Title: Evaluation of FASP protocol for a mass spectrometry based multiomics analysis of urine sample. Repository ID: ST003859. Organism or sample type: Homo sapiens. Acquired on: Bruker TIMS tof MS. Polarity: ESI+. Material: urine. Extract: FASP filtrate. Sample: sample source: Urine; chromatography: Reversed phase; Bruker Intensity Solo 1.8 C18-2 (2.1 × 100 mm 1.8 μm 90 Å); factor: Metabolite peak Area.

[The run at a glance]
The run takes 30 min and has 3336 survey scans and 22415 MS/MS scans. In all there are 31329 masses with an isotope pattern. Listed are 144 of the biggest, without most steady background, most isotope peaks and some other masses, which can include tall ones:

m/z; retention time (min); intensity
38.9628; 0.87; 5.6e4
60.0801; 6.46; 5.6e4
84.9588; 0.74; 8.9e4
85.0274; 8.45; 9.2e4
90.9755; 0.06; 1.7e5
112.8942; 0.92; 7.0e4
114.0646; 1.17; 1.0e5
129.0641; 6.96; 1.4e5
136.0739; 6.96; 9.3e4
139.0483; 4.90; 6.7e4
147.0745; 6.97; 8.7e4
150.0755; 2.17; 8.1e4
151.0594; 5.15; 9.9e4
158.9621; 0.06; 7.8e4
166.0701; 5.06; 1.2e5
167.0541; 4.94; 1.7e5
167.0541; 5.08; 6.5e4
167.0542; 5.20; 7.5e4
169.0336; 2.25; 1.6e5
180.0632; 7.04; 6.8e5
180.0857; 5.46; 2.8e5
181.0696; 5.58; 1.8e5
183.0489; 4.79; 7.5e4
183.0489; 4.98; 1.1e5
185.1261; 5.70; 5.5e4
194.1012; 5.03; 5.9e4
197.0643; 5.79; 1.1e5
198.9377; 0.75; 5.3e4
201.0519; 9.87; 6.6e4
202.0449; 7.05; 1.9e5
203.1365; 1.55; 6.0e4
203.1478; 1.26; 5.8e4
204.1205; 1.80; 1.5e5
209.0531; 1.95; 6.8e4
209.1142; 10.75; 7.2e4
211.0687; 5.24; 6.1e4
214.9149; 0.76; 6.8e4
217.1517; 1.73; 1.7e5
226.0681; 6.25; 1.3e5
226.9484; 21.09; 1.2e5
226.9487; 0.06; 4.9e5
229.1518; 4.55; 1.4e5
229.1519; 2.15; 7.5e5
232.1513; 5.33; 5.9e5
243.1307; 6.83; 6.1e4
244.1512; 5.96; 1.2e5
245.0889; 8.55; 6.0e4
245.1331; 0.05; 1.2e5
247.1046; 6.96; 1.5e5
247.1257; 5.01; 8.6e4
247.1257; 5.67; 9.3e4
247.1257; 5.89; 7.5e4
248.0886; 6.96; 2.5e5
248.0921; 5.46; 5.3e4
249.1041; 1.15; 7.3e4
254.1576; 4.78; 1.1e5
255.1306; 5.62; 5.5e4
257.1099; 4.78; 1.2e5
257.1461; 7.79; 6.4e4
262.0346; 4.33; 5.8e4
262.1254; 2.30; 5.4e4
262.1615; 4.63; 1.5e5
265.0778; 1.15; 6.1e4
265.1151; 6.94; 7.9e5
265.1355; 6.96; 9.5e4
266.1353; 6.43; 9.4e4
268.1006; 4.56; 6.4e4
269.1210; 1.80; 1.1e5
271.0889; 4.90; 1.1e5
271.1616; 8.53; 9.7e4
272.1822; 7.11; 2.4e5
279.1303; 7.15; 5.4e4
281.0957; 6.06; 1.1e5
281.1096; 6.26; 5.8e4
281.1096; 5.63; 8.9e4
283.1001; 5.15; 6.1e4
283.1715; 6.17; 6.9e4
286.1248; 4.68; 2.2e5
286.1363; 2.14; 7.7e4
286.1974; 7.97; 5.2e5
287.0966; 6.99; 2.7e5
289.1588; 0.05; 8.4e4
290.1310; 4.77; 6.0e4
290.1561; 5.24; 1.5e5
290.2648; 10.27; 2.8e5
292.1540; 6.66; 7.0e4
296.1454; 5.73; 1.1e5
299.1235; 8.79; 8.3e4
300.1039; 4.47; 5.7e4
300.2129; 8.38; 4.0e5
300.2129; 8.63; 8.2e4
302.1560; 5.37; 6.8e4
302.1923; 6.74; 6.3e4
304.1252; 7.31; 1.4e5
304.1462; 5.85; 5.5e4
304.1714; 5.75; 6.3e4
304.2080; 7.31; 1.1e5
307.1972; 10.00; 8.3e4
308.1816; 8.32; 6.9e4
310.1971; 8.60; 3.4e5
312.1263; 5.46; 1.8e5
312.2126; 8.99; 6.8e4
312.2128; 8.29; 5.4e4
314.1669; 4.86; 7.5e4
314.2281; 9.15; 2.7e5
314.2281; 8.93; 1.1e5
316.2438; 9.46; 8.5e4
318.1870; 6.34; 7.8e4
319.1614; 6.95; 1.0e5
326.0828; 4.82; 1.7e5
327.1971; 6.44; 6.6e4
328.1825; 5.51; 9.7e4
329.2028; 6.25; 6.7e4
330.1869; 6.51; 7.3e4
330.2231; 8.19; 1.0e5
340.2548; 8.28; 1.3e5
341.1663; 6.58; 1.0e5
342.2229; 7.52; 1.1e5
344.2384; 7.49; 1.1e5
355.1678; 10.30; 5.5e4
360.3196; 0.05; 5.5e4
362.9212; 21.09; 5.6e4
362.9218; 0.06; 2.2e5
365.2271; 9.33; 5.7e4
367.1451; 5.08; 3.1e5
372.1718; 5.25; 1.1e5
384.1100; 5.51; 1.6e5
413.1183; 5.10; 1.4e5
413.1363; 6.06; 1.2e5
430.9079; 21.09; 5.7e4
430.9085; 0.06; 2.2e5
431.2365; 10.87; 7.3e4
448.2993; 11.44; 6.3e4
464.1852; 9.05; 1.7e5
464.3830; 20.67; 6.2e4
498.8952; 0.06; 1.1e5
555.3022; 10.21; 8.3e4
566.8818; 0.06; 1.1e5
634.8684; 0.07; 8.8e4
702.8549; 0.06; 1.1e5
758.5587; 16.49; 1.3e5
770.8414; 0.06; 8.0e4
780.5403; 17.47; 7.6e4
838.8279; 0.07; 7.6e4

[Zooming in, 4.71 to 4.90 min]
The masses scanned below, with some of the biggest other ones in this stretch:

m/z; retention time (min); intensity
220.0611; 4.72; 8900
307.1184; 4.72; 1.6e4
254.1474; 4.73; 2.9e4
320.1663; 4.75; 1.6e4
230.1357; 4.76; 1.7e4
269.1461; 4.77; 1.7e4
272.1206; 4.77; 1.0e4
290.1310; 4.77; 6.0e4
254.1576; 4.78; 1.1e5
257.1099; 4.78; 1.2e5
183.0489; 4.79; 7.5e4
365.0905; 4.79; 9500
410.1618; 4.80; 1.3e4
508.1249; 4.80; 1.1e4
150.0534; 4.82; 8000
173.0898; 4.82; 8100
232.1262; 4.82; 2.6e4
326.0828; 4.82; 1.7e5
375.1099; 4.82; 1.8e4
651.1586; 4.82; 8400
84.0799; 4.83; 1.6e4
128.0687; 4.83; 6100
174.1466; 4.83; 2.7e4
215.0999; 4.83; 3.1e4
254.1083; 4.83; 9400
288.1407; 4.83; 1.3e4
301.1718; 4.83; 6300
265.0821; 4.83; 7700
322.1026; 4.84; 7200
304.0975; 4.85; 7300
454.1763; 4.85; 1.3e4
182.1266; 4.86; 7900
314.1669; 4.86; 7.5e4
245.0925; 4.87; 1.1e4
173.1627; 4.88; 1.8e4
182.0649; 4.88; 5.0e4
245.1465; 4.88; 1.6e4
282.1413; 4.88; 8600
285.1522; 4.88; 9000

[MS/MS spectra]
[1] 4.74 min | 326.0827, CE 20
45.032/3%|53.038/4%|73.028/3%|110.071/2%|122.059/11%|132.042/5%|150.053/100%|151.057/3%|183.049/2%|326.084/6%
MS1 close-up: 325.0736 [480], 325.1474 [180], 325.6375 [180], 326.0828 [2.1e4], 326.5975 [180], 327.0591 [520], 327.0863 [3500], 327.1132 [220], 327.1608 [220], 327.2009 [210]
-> C14H16NO8+; most likely C14H15NO8 as [M+H]+. No structure assigned. Confidence 0.91. Likely class: Organooxygen compounds.
Peaks:
- 53.038 C4H5+
- 122.059 C7H8NO+
- 150.053 C8H8NO2+
- 326.084 C14H16NO8+ (precursor)

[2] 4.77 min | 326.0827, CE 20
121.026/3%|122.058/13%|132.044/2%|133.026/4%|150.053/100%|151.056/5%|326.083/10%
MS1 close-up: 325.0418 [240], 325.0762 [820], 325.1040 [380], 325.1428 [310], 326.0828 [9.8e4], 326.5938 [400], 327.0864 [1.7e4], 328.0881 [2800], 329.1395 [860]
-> C14H16NO8+; most likely C14H15NO8 as [M+H]+. No structure assigned. Confidence 0.93. Likely class: Organooxygen compounds.
Peaks:
- 122.058 C7H8NO+
- 150.053 C8H8NO2+
- 326.083 C14H16NO8+ (precursor)

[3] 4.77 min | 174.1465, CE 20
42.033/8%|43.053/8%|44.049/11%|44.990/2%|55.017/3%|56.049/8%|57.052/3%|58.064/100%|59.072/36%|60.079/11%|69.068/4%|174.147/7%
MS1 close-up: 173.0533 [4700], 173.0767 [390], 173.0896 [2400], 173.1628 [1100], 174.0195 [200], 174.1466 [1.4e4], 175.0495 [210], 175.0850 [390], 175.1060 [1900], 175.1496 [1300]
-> C9H20NO2+; most likely C9H19NO2 as [M+H]+. No structure assigned. Confidence 0.74. Likely class: Carboxylic acids and derivatives.
Peaks:
- 42.033 C2H4N+
- 43.053 C3H7+
- 44.049 C2H6N+
- 56.049 C3H6N+
- 58.064 C3H8N+
- 60.079 C3H10N+
- 69.068 C5H9+
- 174.147 C9H20NO2+ (precursor)
Possible structures for C9H19NO2 [M+H]+ (probability):
- [(1S)-1-carboxy-3-methylbutyl]-trimethylazanium, CC(C)CC(C(=O)[O-])[N+](C)(C)C (0.25)
- 1-carboxypentyl(trimethyl)azanium, CCCCC(C(=O)[O-])[N+](C)(C)C (in silico) (0.03)
- not listed (0.72)

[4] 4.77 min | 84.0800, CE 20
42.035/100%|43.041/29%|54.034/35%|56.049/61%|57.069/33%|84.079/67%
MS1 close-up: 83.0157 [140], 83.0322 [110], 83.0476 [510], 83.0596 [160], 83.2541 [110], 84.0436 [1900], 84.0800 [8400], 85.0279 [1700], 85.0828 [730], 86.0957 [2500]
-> Composition C5H10N+; not identified further. Possibly formed in the source. Confidence 1.00.
Peaks:
- 42.035 C2H4N+
- 54.034 C3H4N+
- 56.049 C3H6N+
- 57.069 C4H9+
- 84.079 C5H10N+ (precursor)

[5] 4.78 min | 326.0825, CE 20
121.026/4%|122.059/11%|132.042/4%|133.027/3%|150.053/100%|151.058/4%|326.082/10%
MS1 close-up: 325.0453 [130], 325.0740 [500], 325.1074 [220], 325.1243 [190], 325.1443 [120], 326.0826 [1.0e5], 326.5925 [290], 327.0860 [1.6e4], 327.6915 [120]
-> C14H16NO8+; most likely C14H15NO8 as [M+H]+. No structure assigned. Confidence 0.93.
Peaks:
- 122.059 C7H8NO+
- 132.042 C8H6NO+
- 150.053 C8H8NO2+
- 326.082 C14H16NO8+ (precursor)

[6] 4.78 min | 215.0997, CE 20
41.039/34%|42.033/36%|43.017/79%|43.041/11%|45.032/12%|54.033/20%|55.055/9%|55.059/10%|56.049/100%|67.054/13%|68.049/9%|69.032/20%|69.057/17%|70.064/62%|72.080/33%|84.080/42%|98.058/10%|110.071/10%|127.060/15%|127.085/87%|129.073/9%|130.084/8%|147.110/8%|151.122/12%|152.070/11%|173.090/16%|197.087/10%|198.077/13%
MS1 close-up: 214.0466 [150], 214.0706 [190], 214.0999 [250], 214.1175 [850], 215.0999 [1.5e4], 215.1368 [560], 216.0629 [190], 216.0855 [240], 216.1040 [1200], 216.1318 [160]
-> Tentative composition C9H15N2O4+. Another ion of the same compound would help confirm this. Confidence 0.53.
Peaks:
- 41.039 C3H5+
- 42.033 C2H4N+
- 43.017 C2H3O+
- 45.032 C2H5O+
- 54.033 C3H4N+
- 55.055 C4H7+
- 56.049 C3H6N+
- 67.054 C5H7+
- 68.049 C4H6N+
- 69.032 C4H5O+
- 70.064 C4H8N+
- 72.080 C4H10N+
- 84.080 C5H10N+
- 98.058 C5H8NO+
- 127.085 C6H11N2O+
- 152.070 C8H10NO2+
- 173.090 C7H13N2O3+
- 198.077 C9H12NO4+

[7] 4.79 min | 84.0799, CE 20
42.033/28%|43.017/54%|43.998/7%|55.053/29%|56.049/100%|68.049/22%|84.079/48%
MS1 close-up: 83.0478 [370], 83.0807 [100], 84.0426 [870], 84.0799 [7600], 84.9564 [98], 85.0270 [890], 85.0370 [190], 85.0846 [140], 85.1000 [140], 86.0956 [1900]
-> Comes out with scan 6, whose fragments include this mass, so it may be a piece broken off in the ion source. From this scan alone: Composition C5H10N+; not identified further. Possibly formed in the source. Confidence 1.00.
Peaks:
- 42.033 C2H4N+
- 55.053 C4H7+
- 56.049 C3H6N+
- 68.049 C4H6N+
- 84.079 C5H10N+ (precursor)

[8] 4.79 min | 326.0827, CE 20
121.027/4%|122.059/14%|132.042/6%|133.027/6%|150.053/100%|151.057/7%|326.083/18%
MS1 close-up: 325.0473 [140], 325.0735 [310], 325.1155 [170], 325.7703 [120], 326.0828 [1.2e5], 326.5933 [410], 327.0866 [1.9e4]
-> C14H16NO8+; most likely C14H15NO8 as [M+H]+. No structure assigned. Confidence 0.93.
Peaks:
- 121.027 C7H5O2+
- 122.059 C7H8NO+
- 132.042 C8H6NO+
- 133.027 C8H5O2+
- 150.053 C8H8NO2+
- 326.083 C14H16NO8+ (precursor)

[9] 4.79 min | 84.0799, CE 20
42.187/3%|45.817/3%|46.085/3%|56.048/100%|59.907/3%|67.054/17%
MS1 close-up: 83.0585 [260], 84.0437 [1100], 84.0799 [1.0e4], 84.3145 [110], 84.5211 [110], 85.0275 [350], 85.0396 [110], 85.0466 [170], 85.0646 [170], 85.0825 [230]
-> Elutes with scan 6, whose fragments include this mass, so it may be a piece formed before the scan. Without that clue: C5H10N+; most likely C5H9N as [M+H]+. No structure assigned. Confidence 0.76.
Peaks:
- 56.048 C3H6N+
- 67.054 C5H7+
Possible structures for C5H9N [M+H]+ (probability):
- 1,2,3,6-Tetrahydropyridine, C1=CCNCC1 (0.17)
- 2-Methylbutyronitrile, CCC(C)C#N (0.05)
- not listed (0.78)

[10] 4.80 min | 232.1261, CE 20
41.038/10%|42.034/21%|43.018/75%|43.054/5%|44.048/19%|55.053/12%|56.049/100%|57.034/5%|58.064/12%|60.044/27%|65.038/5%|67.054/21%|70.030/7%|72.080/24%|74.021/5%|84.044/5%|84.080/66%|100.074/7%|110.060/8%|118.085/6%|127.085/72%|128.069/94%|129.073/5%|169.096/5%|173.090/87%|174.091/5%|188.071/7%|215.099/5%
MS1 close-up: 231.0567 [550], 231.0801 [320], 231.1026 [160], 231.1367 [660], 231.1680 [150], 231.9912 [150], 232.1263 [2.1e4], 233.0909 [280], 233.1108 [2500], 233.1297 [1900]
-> Tentatively N-acetylhomocitrulline, CC(=O)NC(CCCCNC(N)=O)C(=O)O or a related isomer (C9H17N3O4, [M+H]+). Confidence 0.51.
Peaks:
- 41.038 C3H5+
- 42.034 C2H4N+
- 43.018 C2H3O+
- 43.054 C3H7+
- 44.048 C2H6N+
- 55.053 C4H7+
- 56.049 C3H6N+
- 57.034 C3H5O+
- 58.064 C3H8N+
- 60.044 C2H6NO+
- 65.038 C5H5+
- 67.054 C5H7+
- 70.030 C3H4NO+
- 72.080 C4H10N+
- 74.021 C2H4NO2+
- 84.044 C4H6NO+
- 84.080 C5H10N+
- 100.074 C5H10NO+
- 110.060 C6H8NO+
- 118.085 C5H12NO2+
- 127.085 C6H11N2O+
- 128.069 C6H10NO2+
- 169.096 C8H13N2O2+
- 173.090 C7H13N2O3+
- 215.099 C9H15N2O4+
Possible structures for C9H17N3O4 [M+H]+ (probability):
- N-acetylhomocitrulline, CC(=O)NC(CCCCNC(N)=O)C(=O)O (0.41)
- CC(=O)NC(=O)NCCCCC(N)C(=O)O (in silico) (0.04)
- not listed (0.55)

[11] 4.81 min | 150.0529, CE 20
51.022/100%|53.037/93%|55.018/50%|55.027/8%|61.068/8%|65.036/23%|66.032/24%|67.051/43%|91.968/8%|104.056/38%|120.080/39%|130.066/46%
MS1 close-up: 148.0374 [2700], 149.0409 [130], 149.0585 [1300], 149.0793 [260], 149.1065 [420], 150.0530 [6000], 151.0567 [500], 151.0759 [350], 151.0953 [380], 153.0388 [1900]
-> Appears at about the same time as scan 1, which has this ion among its fragments, so it may be a piece broken off in the ion source. From this scan alone: Tentative composition C6H9NNaO2+. Another ion of the same compound would help confirm this. Confidence 0.61.
Peaks:
- 51.022 C4H3+
- 55.018 C3H3O+

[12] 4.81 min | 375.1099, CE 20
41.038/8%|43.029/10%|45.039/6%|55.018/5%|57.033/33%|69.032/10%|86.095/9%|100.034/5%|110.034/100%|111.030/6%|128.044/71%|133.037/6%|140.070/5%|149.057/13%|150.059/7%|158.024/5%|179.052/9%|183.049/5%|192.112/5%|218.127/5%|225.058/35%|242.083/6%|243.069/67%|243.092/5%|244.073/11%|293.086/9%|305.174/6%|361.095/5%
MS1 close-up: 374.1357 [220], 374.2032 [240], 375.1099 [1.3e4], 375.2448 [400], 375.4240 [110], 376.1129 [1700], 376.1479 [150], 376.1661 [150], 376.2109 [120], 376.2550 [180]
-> Tentative composition C13H19N4O9+. Confidence 0.58.
Peaks:
- 41.038 C3H5+
- 55.018 C3H3O+
- 57.033 C3H5O+
- 86.095 C5H12N+
- 110.034 C4H4N3O+
- 128.044 C4H6N3O2+
- 140.070 C7H10NO2+
- 192.112 C10H14N3O+
- 243.092 C5H15N4O7+
- 361.095 C12H17N4O9+
Possible structures for C13H18N4O9 [M+H]+ (probability):
- Nc1c(C(=O)NC(CC(=O)O)C(=O)O)ncn1C1OC(CO)C(O)C1O (0.44)
- not listed (0.56)

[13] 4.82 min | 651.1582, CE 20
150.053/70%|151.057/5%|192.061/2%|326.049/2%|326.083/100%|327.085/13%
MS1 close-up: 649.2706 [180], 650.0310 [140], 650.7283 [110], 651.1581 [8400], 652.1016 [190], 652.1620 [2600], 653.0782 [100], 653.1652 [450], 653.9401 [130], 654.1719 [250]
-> Comes out with scan 1, and the two masses fit one molecule, C14H15NO8, as [M+H]+ there and [2M+H]+ here. The ion is then C28H31N2O16+.
Peaks:
- 150.053 C8H8NO2+

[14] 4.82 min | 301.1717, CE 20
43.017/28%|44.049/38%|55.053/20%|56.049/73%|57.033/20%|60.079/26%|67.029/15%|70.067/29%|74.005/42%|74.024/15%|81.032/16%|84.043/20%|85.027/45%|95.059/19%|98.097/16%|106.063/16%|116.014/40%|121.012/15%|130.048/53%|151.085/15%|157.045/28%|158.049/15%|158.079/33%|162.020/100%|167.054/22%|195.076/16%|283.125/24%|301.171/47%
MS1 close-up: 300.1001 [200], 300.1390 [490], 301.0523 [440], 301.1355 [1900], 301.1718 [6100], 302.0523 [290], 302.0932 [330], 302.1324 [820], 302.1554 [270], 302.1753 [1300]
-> Fragments with one fitting formula: 98.097 C6H12N+, 74.024 C2H4NO2+, 67.029 C3H3N2+, 60.079 C3H10N+, 57.033 C3H5O+, 56.049 C3H6N+, 55.053 C4H7+, 44.049 C2H6N+, 43.017 C2H3O+.

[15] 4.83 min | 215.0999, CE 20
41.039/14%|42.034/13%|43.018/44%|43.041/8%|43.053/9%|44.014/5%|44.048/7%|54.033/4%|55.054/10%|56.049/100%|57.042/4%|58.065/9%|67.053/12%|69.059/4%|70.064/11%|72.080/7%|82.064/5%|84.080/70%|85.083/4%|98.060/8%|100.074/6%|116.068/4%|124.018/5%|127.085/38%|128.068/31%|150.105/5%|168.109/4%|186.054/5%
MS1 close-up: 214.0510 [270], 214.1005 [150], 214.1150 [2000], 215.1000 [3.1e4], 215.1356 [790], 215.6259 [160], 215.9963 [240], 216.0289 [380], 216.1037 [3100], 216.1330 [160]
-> Comes out with scan 10, and together they fit one molecule, C9H17N3O4, as [M+H]+ there and [M+H-NH3]+ here. That would make the ion C9H15N2O4+.
Peaks:
- 41.039 C3H5+
- 42.034 C2H4N+
- 43.018 C2H3O+
- 43.053 C3H7+
- 44.014 CH2NO+
- 44.048 C2H6N+
- 54.033 C3H4N+
- 55.054 C4H7+
- 56.049 C3H6N+
- 58.065 C3H8N+
- 67.053 C5H7+
- 70.064 C4H8N+
- 72.080 C4H10N+
- 82.064 C5H8N+
- 84.080 C5H10N+
- 98.060 C5H8NO+
- 100.074 C5H10NO+
- 127.085 C6H11N2O+

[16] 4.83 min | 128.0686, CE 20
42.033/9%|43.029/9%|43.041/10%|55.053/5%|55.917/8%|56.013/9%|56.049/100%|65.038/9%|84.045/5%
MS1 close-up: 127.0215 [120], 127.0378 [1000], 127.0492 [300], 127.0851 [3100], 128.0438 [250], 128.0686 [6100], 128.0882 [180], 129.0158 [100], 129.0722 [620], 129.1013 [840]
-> Appears at about the same time as scan 10, which has this ion among its fragments, so it may be a piece formed before the scan. Without that clue: Composition C6H10NO2+; not identified further. A better scan would help confirm this. Confidence 0.98.
Peaks:
- 42.033 C2H4N+
- 55.053 C4H7+
- 56.013 C2H2NO+
- 56.049 C3H6N+
- 65.038 C5H5+
- 84.045 C4H6NO+

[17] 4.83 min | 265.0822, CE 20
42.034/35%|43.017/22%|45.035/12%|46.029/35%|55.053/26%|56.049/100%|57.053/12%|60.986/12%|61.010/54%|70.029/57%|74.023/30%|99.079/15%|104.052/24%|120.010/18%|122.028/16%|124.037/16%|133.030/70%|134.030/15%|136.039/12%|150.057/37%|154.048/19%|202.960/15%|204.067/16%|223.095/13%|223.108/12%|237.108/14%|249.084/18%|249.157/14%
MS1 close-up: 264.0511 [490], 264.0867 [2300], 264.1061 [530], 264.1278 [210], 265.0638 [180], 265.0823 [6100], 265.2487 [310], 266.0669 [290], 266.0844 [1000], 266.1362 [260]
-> Tentative composition C12H18KO4+. Another ion of the same compound would help confirm this. Much of the strong signal is not assigned to this ion.

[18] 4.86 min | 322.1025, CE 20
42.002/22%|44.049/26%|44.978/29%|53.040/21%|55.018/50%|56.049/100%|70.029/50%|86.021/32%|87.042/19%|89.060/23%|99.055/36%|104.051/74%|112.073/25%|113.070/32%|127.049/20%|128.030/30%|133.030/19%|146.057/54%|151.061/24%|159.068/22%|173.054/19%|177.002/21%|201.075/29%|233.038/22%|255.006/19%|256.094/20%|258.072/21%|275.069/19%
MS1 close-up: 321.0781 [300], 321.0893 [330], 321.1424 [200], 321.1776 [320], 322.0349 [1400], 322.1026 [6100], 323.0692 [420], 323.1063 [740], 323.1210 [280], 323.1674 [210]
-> Fragments with one fitting formula: 89.060 C4H9O2+, 87.042 C4H7O2+, 70.029 C3H4NO+, 56.049 C3H6N+, 55.018 C3H3O+, 53.040 C4H5+, 44.049 C2H6N+. Possible markers: 89.060 (polyethylene glycol unit).

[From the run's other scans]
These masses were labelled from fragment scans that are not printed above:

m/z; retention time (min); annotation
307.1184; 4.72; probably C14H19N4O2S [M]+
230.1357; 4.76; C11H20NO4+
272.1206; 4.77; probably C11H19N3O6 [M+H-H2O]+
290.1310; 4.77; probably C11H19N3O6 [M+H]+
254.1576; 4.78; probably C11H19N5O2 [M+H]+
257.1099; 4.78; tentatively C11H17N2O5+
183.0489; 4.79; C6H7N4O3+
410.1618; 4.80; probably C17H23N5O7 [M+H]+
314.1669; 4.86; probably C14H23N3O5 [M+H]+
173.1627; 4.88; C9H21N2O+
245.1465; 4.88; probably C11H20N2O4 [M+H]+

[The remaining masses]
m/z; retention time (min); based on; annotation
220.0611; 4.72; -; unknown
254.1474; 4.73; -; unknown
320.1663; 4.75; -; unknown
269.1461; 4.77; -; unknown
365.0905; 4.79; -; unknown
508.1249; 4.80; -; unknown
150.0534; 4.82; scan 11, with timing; C6H9NNaO2+, probably an in-source fragment of the molecule that gives 326.0828 (C14H15NO8)
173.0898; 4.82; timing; probably an in-source fragment of the molecule that gives 232.1262 (tentatively N-acetylhomocitrulline or an isomer)
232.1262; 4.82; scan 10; tentatively N-acetylhomocitrulline or an isomer, C9H17N3O4 [M+H]+
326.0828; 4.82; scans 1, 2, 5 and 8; probably C14H15NO8 [M+H]+
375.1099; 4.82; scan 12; tentatively C13H19N4O9+
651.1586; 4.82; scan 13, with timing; probably [2M+H]+ of the molecule that gives 326.0828 (C14H15NO8)
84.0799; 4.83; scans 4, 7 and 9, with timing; C5H10N+, probably an in-source fragment of the molecule that gives 232.1262 (tentatively N-acetylhomocitrulline or an isomer)
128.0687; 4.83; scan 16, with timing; C6H10NO2+, probably an in-source fragment of the molecule that gives 232.1262 (tentatively N-acetylhomocitrulline or an isomer)
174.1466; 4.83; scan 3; probably C9H19NO2 [M+H]+
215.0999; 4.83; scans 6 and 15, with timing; probably [M+H-NH3]+ of the molecule that gives 232.1262 (tentatively N-acetylhomocitrulline or an isomer)
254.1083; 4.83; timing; probably [M+Na]+ of the molecule that gives 232.1262 (tentatively N-acetylhomocitrulline or an isomer)
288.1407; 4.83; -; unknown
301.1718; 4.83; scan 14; unknown
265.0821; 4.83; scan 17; tentatively C12H18KO4+ (the spectrum may be mixed)
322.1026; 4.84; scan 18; unknown
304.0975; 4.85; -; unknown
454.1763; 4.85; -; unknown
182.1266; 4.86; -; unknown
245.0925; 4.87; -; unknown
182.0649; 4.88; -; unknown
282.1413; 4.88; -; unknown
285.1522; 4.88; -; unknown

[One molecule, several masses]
- At 4.82 min, 6 masses probably come from one molecule, tentatively N-acetylhomocitrulline or an isomer (C9H17N3O4): 232.1262 [M+H]+, 254.1083 [M+Na]+, 215.0999 [M+H-NH3]+, 84.0799 fragment, 128.0687 fragment and 173.0898 fragment.
- At 4.82 min, 3 masses probably come from one molecule, C14H15NO8: 326.0828 [M+H]+, 651.1586 [2M+H]+ and 150.0534 fragment.